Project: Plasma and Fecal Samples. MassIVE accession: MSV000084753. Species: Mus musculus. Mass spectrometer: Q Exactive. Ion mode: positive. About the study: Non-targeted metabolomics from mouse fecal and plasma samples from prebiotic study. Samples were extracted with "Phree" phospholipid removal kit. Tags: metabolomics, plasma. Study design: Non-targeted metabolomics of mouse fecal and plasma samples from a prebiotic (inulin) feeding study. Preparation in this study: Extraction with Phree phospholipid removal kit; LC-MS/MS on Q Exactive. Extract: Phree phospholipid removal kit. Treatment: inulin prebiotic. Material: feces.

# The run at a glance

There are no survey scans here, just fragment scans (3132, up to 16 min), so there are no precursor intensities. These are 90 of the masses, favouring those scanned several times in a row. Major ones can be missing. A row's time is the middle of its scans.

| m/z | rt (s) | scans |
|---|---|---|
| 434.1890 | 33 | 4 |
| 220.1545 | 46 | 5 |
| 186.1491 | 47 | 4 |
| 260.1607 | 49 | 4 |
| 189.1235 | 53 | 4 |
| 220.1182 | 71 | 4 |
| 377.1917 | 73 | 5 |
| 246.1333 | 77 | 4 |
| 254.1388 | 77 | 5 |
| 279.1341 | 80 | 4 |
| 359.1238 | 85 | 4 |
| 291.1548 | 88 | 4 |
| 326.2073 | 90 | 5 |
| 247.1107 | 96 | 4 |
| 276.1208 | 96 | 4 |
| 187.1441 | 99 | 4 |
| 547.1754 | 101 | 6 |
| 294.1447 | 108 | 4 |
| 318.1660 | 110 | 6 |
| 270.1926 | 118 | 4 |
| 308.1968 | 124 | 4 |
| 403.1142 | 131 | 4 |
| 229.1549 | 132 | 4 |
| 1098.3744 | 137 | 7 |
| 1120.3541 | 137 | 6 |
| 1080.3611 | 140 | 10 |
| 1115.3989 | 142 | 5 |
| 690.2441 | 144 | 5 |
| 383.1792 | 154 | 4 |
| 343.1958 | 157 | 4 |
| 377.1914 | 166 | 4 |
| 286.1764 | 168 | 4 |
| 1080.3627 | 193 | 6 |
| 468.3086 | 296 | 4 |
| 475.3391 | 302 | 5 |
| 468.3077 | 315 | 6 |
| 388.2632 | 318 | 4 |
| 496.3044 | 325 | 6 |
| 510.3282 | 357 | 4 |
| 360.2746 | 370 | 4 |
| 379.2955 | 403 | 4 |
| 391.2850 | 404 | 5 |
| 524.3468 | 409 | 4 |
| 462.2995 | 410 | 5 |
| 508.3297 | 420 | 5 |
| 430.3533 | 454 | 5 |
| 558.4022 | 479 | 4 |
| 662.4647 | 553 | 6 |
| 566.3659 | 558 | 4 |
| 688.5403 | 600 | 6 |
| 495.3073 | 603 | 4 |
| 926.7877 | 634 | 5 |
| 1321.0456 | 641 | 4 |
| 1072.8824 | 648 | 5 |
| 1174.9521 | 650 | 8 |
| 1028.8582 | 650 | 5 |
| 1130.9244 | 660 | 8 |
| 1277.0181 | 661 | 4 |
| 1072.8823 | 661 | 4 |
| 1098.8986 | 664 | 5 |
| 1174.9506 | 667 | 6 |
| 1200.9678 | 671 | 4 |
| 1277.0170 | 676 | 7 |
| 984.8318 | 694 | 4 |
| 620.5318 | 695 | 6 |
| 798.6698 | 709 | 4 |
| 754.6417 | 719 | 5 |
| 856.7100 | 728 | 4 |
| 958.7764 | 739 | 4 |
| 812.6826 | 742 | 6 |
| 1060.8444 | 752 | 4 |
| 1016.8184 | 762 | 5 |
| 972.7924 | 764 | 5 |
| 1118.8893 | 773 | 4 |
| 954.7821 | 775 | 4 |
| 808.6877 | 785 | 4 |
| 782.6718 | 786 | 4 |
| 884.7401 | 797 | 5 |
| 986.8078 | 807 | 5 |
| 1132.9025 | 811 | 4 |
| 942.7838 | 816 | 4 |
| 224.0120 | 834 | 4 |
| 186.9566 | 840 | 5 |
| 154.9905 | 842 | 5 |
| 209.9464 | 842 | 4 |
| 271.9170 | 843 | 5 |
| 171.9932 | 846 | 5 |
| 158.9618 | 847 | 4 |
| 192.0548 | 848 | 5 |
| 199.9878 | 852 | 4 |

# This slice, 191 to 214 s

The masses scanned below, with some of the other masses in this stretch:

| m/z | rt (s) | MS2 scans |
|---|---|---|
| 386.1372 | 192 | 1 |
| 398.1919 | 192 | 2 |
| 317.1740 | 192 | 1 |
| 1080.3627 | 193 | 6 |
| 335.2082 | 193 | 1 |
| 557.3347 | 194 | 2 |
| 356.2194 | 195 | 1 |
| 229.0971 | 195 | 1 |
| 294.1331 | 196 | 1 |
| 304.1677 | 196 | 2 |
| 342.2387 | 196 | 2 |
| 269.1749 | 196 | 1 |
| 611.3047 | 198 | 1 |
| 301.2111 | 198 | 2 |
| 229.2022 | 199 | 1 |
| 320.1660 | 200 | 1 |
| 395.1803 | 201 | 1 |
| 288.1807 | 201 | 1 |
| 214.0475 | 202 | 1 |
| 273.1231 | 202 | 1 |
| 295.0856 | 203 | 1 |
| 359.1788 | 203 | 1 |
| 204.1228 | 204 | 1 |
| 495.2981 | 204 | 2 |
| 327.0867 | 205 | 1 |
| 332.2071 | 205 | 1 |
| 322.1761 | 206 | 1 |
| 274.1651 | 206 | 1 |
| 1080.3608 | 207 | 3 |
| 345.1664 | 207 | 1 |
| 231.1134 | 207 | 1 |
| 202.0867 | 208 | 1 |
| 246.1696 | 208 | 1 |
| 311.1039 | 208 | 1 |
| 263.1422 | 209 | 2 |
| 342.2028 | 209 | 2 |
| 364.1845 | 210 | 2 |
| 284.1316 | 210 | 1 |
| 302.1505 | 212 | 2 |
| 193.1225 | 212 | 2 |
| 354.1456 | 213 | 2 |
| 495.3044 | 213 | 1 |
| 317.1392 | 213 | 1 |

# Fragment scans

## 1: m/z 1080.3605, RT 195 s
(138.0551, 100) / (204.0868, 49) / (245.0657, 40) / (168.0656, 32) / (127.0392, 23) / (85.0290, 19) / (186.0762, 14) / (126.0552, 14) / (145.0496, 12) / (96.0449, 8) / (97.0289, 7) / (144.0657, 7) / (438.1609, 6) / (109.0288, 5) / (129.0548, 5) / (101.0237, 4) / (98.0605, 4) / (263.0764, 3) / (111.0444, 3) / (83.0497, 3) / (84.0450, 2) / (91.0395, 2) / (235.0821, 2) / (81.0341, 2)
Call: Small ions: 168.0656 C8H10NO3+, 144.0657 C6H10NO3+, 138.0551 C7H8NO2+, 129.0548 C6H9O3+, 127.0392 C6H7O3+, 126.0552 C6H8NO2+, 109.0288 C6H5O2+, 97.0289 C5H5O2+, 96.0449 C5H6NO+, 85.0290 C4H5O2+.

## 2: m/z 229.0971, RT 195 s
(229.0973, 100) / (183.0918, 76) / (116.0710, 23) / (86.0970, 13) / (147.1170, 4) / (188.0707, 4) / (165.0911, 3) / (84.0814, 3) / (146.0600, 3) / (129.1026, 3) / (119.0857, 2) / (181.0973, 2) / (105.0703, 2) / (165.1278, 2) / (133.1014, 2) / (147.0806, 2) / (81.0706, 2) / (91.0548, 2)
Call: C13H13N2O2+; most likely C13H12N2O2 as [M+H]+. No structure assigned.
Fragment ions: m/z 229.0973 C13H13N2O2+ (precursor); m/z 188.0707 C11H10NO2+; m/z 183.0918 C12H11N2+
Chance of each structure for C13H12N2O2 [M+H]+: CC1=NC(C(=O)O)Cc2c1[nH]c1ccccc21 (0.43); 2-[1-(2-cyanoethyl)indol-3-yl]acetic acid, N#CCCn1cc(CC(=O)O)c2ccccc21 (0.03); none of these (0.54)

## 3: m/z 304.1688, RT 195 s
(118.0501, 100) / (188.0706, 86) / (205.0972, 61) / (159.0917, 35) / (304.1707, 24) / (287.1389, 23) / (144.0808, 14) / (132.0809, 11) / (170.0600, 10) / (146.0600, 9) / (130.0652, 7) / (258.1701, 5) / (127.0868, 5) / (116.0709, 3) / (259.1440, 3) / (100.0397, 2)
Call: Small ions: 144.0808 C10H10N+, 132.0809 C9H10N+, 130.0652 C9H8N+, 118.0501 C4H8NO3+.

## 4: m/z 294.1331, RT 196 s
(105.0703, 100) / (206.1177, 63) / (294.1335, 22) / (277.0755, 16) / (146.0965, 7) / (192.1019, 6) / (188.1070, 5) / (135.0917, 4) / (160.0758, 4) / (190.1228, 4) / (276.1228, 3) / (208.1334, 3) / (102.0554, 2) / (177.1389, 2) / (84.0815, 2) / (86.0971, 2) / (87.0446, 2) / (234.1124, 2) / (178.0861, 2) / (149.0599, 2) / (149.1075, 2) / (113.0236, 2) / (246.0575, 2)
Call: C15H20NO5+; most likely C15H19NO5 as [M+H]+. No structure assigned.
Fragment ions: m/z 294.1335 C15H20NO5+ (precursor); m/z 206.1177 C12H16NO2+; m/z 192.1019 C11H14NO2+; m/z 188.1070 C12H14NO+; m/z 146.0965 C10H12N+; m/z 105.0703 C8H9+

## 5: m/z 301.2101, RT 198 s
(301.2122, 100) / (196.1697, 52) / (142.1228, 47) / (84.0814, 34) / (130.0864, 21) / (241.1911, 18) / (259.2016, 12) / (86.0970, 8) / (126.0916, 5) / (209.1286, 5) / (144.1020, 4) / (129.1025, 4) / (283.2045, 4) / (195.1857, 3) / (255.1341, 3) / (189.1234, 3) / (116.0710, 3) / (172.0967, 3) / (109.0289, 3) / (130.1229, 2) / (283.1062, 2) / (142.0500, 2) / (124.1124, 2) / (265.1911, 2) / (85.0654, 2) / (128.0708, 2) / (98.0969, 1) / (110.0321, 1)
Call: Small ions: 86.0970 C5H12N+, 84.0814 C5H10N+. Possible markers: 84.0814 (lysine or pipecolate immonium).

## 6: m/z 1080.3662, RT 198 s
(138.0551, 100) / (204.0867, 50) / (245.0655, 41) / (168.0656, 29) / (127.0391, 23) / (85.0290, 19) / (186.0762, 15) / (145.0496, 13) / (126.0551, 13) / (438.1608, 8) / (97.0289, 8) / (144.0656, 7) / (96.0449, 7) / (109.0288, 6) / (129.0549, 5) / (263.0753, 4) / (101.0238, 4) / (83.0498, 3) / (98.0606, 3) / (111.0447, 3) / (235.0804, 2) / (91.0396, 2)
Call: Small ions: 168.0656 C8H10NO3+, 144.0656 C6H10NO3+, 138.0551 C7H8NO2+, 129.0549 C6H9O3+, 127.0391 C6H7O3+, 126.0551 C6H8NO2+, 109.0288 C6H5O2+, 97.0289 C5H5O2+, 96.0449 C5H6NO+, 85.0290 C4H5O2+.

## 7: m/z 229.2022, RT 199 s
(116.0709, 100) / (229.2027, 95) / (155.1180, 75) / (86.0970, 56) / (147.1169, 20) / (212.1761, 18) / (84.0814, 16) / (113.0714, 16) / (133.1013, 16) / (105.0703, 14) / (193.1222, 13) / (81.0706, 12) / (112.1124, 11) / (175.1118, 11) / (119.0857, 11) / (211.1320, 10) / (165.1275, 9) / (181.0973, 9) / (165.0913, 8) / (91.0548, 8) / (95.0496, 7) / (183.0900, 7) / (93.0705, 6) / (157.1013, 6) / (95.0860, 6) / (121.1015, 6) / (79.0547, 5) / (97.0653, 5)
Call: Best ion formula, uncertain: C11H25N4O+. This spectrum alone may not be enough to confirm it.
Fragment ions: m/z 229.2027 C11H25N4O+ (precursor); m/z 212.1761 C11H22N3O+; m/z 155.1180 C8H15N2O+; m/z 121.1015 C9H13+; m/z 119.0857 C9H11+; m/z 113.0714 C5H9N2O+; m/z 112.1124 C7H14N+; m/z 105.0703 C8H9+; m/z 97.0653 C6H9O+; m/z 95.0860 C7H11+; m/z 95.0496 C6H7O+; m/z 93.0705 C7H9+; m/z 91.0548 C7H7+; m/z 86.0970 C5H12N+; m/z 84.0814 C5H10N+; m/z 81.0706 C6H9+; m/z 79.0547 C6H7+
Chance of each structure for C11H24N4O [M+H]+: NCCCNCCCCN1CCCNC1=O (in silico) (0.11); none of these (0.89)

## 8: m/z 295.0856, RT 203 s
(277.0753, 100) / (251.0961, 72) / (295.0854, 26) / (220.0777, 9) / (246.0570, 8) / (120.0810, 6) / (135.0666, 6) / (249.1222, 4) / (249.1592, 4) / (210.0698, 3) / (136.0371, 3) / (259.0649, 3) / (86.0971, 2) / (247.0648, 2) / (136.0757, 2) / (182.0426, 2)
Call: C12H15N4O3S+; most likely C12H14N4O3S as [M+H]+. No structure assigned.
Fragment ions: m/z 295.0854 C12H15N4O3S+ (precursor); m/z 277.0753 C12H13N4O2S+; m/z 251.0961 C11H15N4OS+; m/z 135.0666 C6H7N4+; m/z 120.0810 C8H10N+

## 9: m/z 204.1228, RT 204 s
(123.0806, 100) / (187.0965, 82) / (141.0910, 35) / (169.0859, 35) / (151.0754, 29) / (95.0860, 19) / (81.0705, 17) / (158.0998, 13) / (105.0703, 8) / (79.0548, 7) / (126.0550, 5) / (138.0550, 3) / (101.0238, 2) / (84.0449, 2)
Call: The ion is C9H18NO4+.
Fragment ions: m/z 187.0965 C9H15O4+; m/z 169.0859 C9H13O3+; m/z 151.0754 C9H11O2+; m/z 141.0910 C8H13O2+; m/z 123.0806 C8H11O+; m/z 105.0703 C8H9+; m/z 95.0860 C7H11+; m/z 81.0705 C6H9+; m/z 79.0548 C6H7+

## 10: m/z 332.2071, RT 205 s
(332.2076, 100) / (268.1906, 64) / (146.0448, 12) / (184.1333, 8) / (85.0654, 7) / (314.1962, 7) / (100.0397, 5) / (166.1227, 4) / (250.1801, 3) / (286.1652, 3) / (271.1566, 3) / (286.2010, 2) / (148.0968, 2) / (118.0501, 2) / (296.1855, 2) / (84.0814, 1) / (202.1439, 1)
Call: C16H30NO6+; most likely C16H29NO6 as [M+H]+. No structure assigned.
Fragment ions: m/z 332.2076 C16H30NO6+ (precursor); m/z 314.1962 C16H28NO5+; m/z 286.1652 C14H24NO5+; m/z 268.1906 C15H26NO3+; m/z 250.1801 C15H24NO2+; m/z 184.1333 C10H18NO2+; m/z 166.1227 C10H16NO+; m/z 146.0448 C5H8NO4+; m/z 100.0397 C4H6NO2+; m/z 85.0654 C5H9O+

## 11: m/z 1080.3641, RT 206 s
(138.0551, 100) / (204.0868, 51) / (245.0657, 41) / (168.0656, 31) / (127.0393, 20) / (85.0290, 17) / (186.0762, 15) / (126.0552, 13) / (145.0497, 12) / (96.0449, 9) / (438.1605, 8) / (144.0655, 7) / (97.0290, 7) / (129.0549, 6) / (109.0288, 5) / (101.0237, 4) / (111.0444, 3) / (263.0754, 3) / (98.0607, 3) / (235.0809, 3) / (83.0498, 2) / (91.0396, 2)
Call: Small ions: 168.0656 C8H10NO3+, 144.0655 C6H10NO3+, 138.0551 C7H8NO2+, 129.0549 C6H9O3+, 127.0393 C6H7O3+, 126.0552 C6H8NO2+, 97.0290 C5H5O2+, 96.0449 C5H6NO+, 85.0290 C4H5O2+.

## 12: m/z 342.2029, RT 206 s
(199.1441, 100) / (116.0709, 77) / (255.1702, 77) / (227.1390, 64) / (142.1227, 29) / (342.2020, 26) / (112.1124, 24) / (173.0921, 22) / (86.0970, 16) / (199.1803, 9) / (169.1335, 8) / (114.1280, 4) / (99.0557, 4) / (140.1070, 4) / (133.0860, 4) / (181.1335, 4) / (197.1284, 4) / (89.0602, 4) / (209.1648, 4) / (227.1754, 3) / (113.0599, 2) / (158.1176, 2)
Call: C16H28N3O5+; most likely C16H27N3O5 as [M+H]+. No structure assigned.
Fragment ions: m/z 342.2020 C16H28N3O5+ (precursor); m/z 255.1702 C13H23N2O3+; m/z 227.1390 C11H19N2O3+; m/z 199.1803 C11H23N2O+; m/z 199.1441 C10H19N2O2+; m/z 173.0921 C7H13N2O3+; m/z 169.1335 C9H17N2O+; m/z 142.1227 C8H16NO+; m/z 140.1070 C8H14NO+; m/z 133.0860 C6H13O3+; m/z 116.0709 C5H10NO2+; m/z 114.1280 C7H16N+; m/z 112.1124 C7H14N+; m/z 99.0557 C4H7N2O+; m/z 86.0970 C5H12N+

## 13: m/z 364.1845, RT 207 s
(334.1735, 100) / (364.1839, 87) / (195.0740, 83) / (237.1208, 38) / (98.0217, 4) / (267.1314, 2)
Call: Comes out with scan 12, and together they fit one molecule, C16H27N3O5, as [M+H]+ there and [M+Na]+ here. The ion is then C16H27N3NaO5+.
Fragment ions: m/z 364.1839 C16H27N3NaO5+ (precursor); m/z 334.1735 C15H25N3NaO4+; m/z 237.1208 C10H18N2NaO3+; m/z 195.0740 C7H12N2NaO3+

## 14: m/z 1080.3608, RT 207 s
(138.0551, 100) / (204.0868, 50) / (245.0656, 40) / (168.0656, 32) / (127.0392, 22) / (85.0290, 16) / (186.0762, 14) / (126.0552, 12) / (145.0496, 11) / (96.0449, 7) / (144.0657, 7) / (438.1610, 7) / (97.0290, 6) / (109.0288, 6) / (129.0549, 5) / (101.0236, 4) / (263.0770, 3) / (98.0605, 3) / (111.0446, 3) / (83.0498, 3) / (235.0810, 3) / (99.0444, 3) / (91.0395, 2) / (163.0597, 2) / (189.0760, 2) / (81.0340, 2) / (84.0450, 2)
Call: Small ions: 168.0656 C8H10NO3+, 144.0657 C6H10NO3+, 138.0551 C7H8NO2+, 127.0392 C6H7O3+, 126.0552 C6H8NO2+, 109.0288 C6H5O2+, 97.0290 C5H5O2+, 96.0449 C5H6NO+, 85.0290 C4H5O2+.

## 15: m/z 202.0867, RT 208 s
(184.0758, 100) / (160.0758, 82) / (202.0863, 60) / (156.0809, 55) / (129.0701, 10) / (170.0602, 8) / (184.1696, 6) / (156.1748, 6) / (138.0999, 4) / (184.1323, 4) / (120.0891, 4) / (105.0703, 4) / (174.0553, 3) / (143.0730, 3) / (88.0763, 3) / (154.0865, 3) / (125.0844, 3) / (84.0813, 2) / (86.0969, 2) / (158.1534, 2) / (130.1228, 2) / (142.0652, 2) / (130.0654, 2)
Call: The ion is best explained as C12H12NO2+.
Fragment ions: m/z 202.0863 C12H12NO2+ (precursor); m/z 184.0758 C12H10NO+; m/z 170.0602 C11H8NO+; m/z 160.0758 C10H10NO+; m/z 156.0809 C11H10N+; m/z 129.0701 C10H9+

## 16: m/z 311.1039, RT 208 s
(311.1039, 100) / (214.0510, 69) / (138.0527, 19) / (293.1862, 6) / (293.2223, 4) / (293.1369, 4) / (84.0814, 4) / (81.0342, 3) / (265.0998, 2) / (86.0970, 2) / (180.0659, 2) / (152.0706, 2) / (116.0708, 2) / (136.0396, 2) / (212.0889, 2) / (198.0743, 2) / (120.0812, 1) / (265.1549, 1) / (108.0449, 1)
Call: C12H20N2NaO4S+; most likely C12H20N2O4S as [M+Na]+. No structure assigned. Likely class: Carboxylic acids and derivatives.
Fragment ions: m/z 311.1039 C12H20N2NaO4S+ (precursor); m/z 214.0510 C7H13NNaO3S+; m/z 138.0527 C5H9NNaO2+; m/z 84.0814 C5H10N+; m/z 81.0342 C5H5O+
Chance of each structure for C12H20N2O4S [M+Na]+: CSCCC(NC(C)=O)C(=O)N1CCCC1C(=O)O (in silico) (0.17); none of these (0.83)

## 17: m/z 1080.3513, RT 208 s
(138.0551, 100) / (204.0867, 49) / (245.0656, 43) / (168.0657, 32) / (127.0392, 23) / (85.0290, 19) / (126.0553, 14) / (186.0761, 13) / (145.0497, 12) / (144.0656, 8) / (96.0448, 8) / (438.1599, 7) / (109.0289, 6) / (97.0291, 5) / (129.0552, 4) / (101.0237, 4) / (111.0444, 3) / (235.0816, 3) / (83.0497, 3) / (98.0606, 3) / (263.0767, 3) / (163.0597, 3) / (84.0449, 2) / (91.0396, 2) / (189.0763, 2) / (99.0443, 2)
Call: Small ions: 168.0657 C8H10NO3+, 144.0656 C6H10NO3+, 138.0551 C7H8NO2+, 127.0392 C6H7O3+, 126.0553 C6H8NO2+, 109.0289 C6H5O2+, 97.0291 C5H5O2+, 96.0448 C5H6NO+, 85.0290 C4H5O2+.

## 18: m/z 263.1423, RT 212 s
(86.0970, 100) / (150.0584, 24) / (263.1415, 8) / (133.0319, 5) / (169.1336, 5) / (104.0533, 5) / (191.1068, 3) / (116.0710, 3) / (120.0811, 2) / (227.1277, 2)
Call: C11H23N2O3S+; most likely C11H22N2O3S as [M+H]+. No structure assigned. Likely class: Carboxylic acids and derivatives.
Fragment ions: m/z 263.1415 C11H23N2O3S+ (precursor); m/z 169.1336 C9H17N2O+; m/z 150.0584 C5H12NO2S+; m/z 133.0319 C5H9O2S+; m/z 104.0533 C4H10NS+; m/z 86.0970 C5H12N+
Chance of each structure for C11H22N2O3S [M+H]+: Leu-met, CSCCC(NC(=O)C(N)CC(C)C)C(=O)O (0.17); H-Ile-Met-OH, CCC(C)C(N)C(=O)NC(CCSC)C(=O)O (0.07); none of these (0.76)

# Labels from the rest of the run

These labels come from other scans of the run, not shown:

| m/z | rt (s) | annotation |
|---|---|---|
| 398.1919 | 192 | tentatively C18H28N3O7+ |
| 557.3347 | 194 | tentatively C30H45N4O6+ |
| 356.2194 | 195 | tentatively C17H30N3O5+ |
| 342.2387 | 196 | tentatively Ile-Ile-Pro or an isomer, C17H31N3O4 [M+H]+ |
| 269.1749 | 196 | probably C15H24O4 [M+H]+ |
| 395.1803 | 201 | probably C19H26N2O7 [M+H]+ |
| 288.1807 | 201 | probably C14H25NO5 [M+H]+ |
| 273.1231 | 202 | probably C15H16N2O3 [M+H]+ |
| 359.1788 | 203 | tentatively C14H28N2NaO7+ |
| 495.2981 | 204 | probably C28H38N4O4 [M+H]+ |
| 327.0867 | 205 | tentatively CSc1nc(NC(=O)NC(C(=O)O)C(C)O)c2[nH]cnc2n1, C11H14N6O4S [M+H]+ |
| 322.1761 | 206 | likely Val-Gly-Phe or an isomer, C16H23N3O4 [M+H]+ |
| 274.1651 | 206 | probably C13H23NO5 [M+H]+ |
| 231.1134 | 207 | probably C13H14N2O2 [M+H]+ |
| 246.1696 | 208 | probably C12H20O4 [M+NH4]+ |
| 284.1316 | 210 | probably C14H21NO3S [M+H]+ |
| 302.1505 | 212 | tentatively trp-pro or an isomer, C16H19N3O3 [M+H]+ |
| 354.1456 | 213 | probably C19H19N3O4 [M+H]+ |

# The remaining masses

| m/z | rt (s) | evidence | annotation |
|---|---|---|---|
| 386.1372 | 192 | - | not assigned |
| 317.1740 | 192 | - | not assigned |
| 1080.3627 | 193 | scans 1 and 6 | not assigned |
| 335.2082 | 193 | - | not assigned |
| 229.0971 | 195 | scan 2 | probably C13H12N2O2 [M+H]+ |
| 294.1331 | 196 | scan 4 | probably C15H19NO5 [M+H]+ |
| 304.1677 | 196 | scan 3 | not assigned |
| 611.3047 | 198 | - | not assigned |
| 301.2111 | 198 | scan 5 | not assigned |
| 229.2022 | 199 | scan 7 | tentatively C11H25N4O+ |
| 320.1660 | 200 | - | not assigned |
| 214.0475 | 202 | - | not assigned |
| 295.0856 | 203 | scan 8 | probably C12H14N4O3S [M+H]+ |
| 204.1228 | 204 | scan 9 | C9H18NO4+ |
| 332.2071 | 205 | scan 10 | probably C16H29NO6 [M+H]+ |
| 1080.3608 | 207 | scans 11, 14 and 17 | not assigned |
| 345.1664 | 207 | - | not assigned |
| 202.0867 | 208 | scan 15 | C12H12NO2+ |
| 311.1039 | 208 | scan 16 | probably C12H20N2O4S [M+Na]+ |
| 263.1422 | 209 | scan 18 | probably C11H22N2O3S [M+H]+ |
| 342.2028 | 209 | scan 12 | probably C16H27N3O5 [M+H]+ |
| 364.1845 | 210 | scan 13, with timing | probably [M+Na]+ of the molecule that gives 342.2028 (C16H27N3O5) |
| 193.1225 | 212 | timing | probably [M+H-2H2O]+ of the molecule that gives 246.1696 (C12H20O4) |
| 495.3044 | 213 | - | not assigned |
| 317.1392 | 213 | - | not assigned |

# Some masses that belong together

- At 208 s, 2 masses probably come from one molecule, C12H20O4: 246.1696 [M+NH4]+ and 193.1225 [M+H-2H2O]+.
- At 209 s, 2 masses probably come from one molecule, C16H27N3O5: 342.2028 [M+H]+ and 364.1845 [M+Na]+.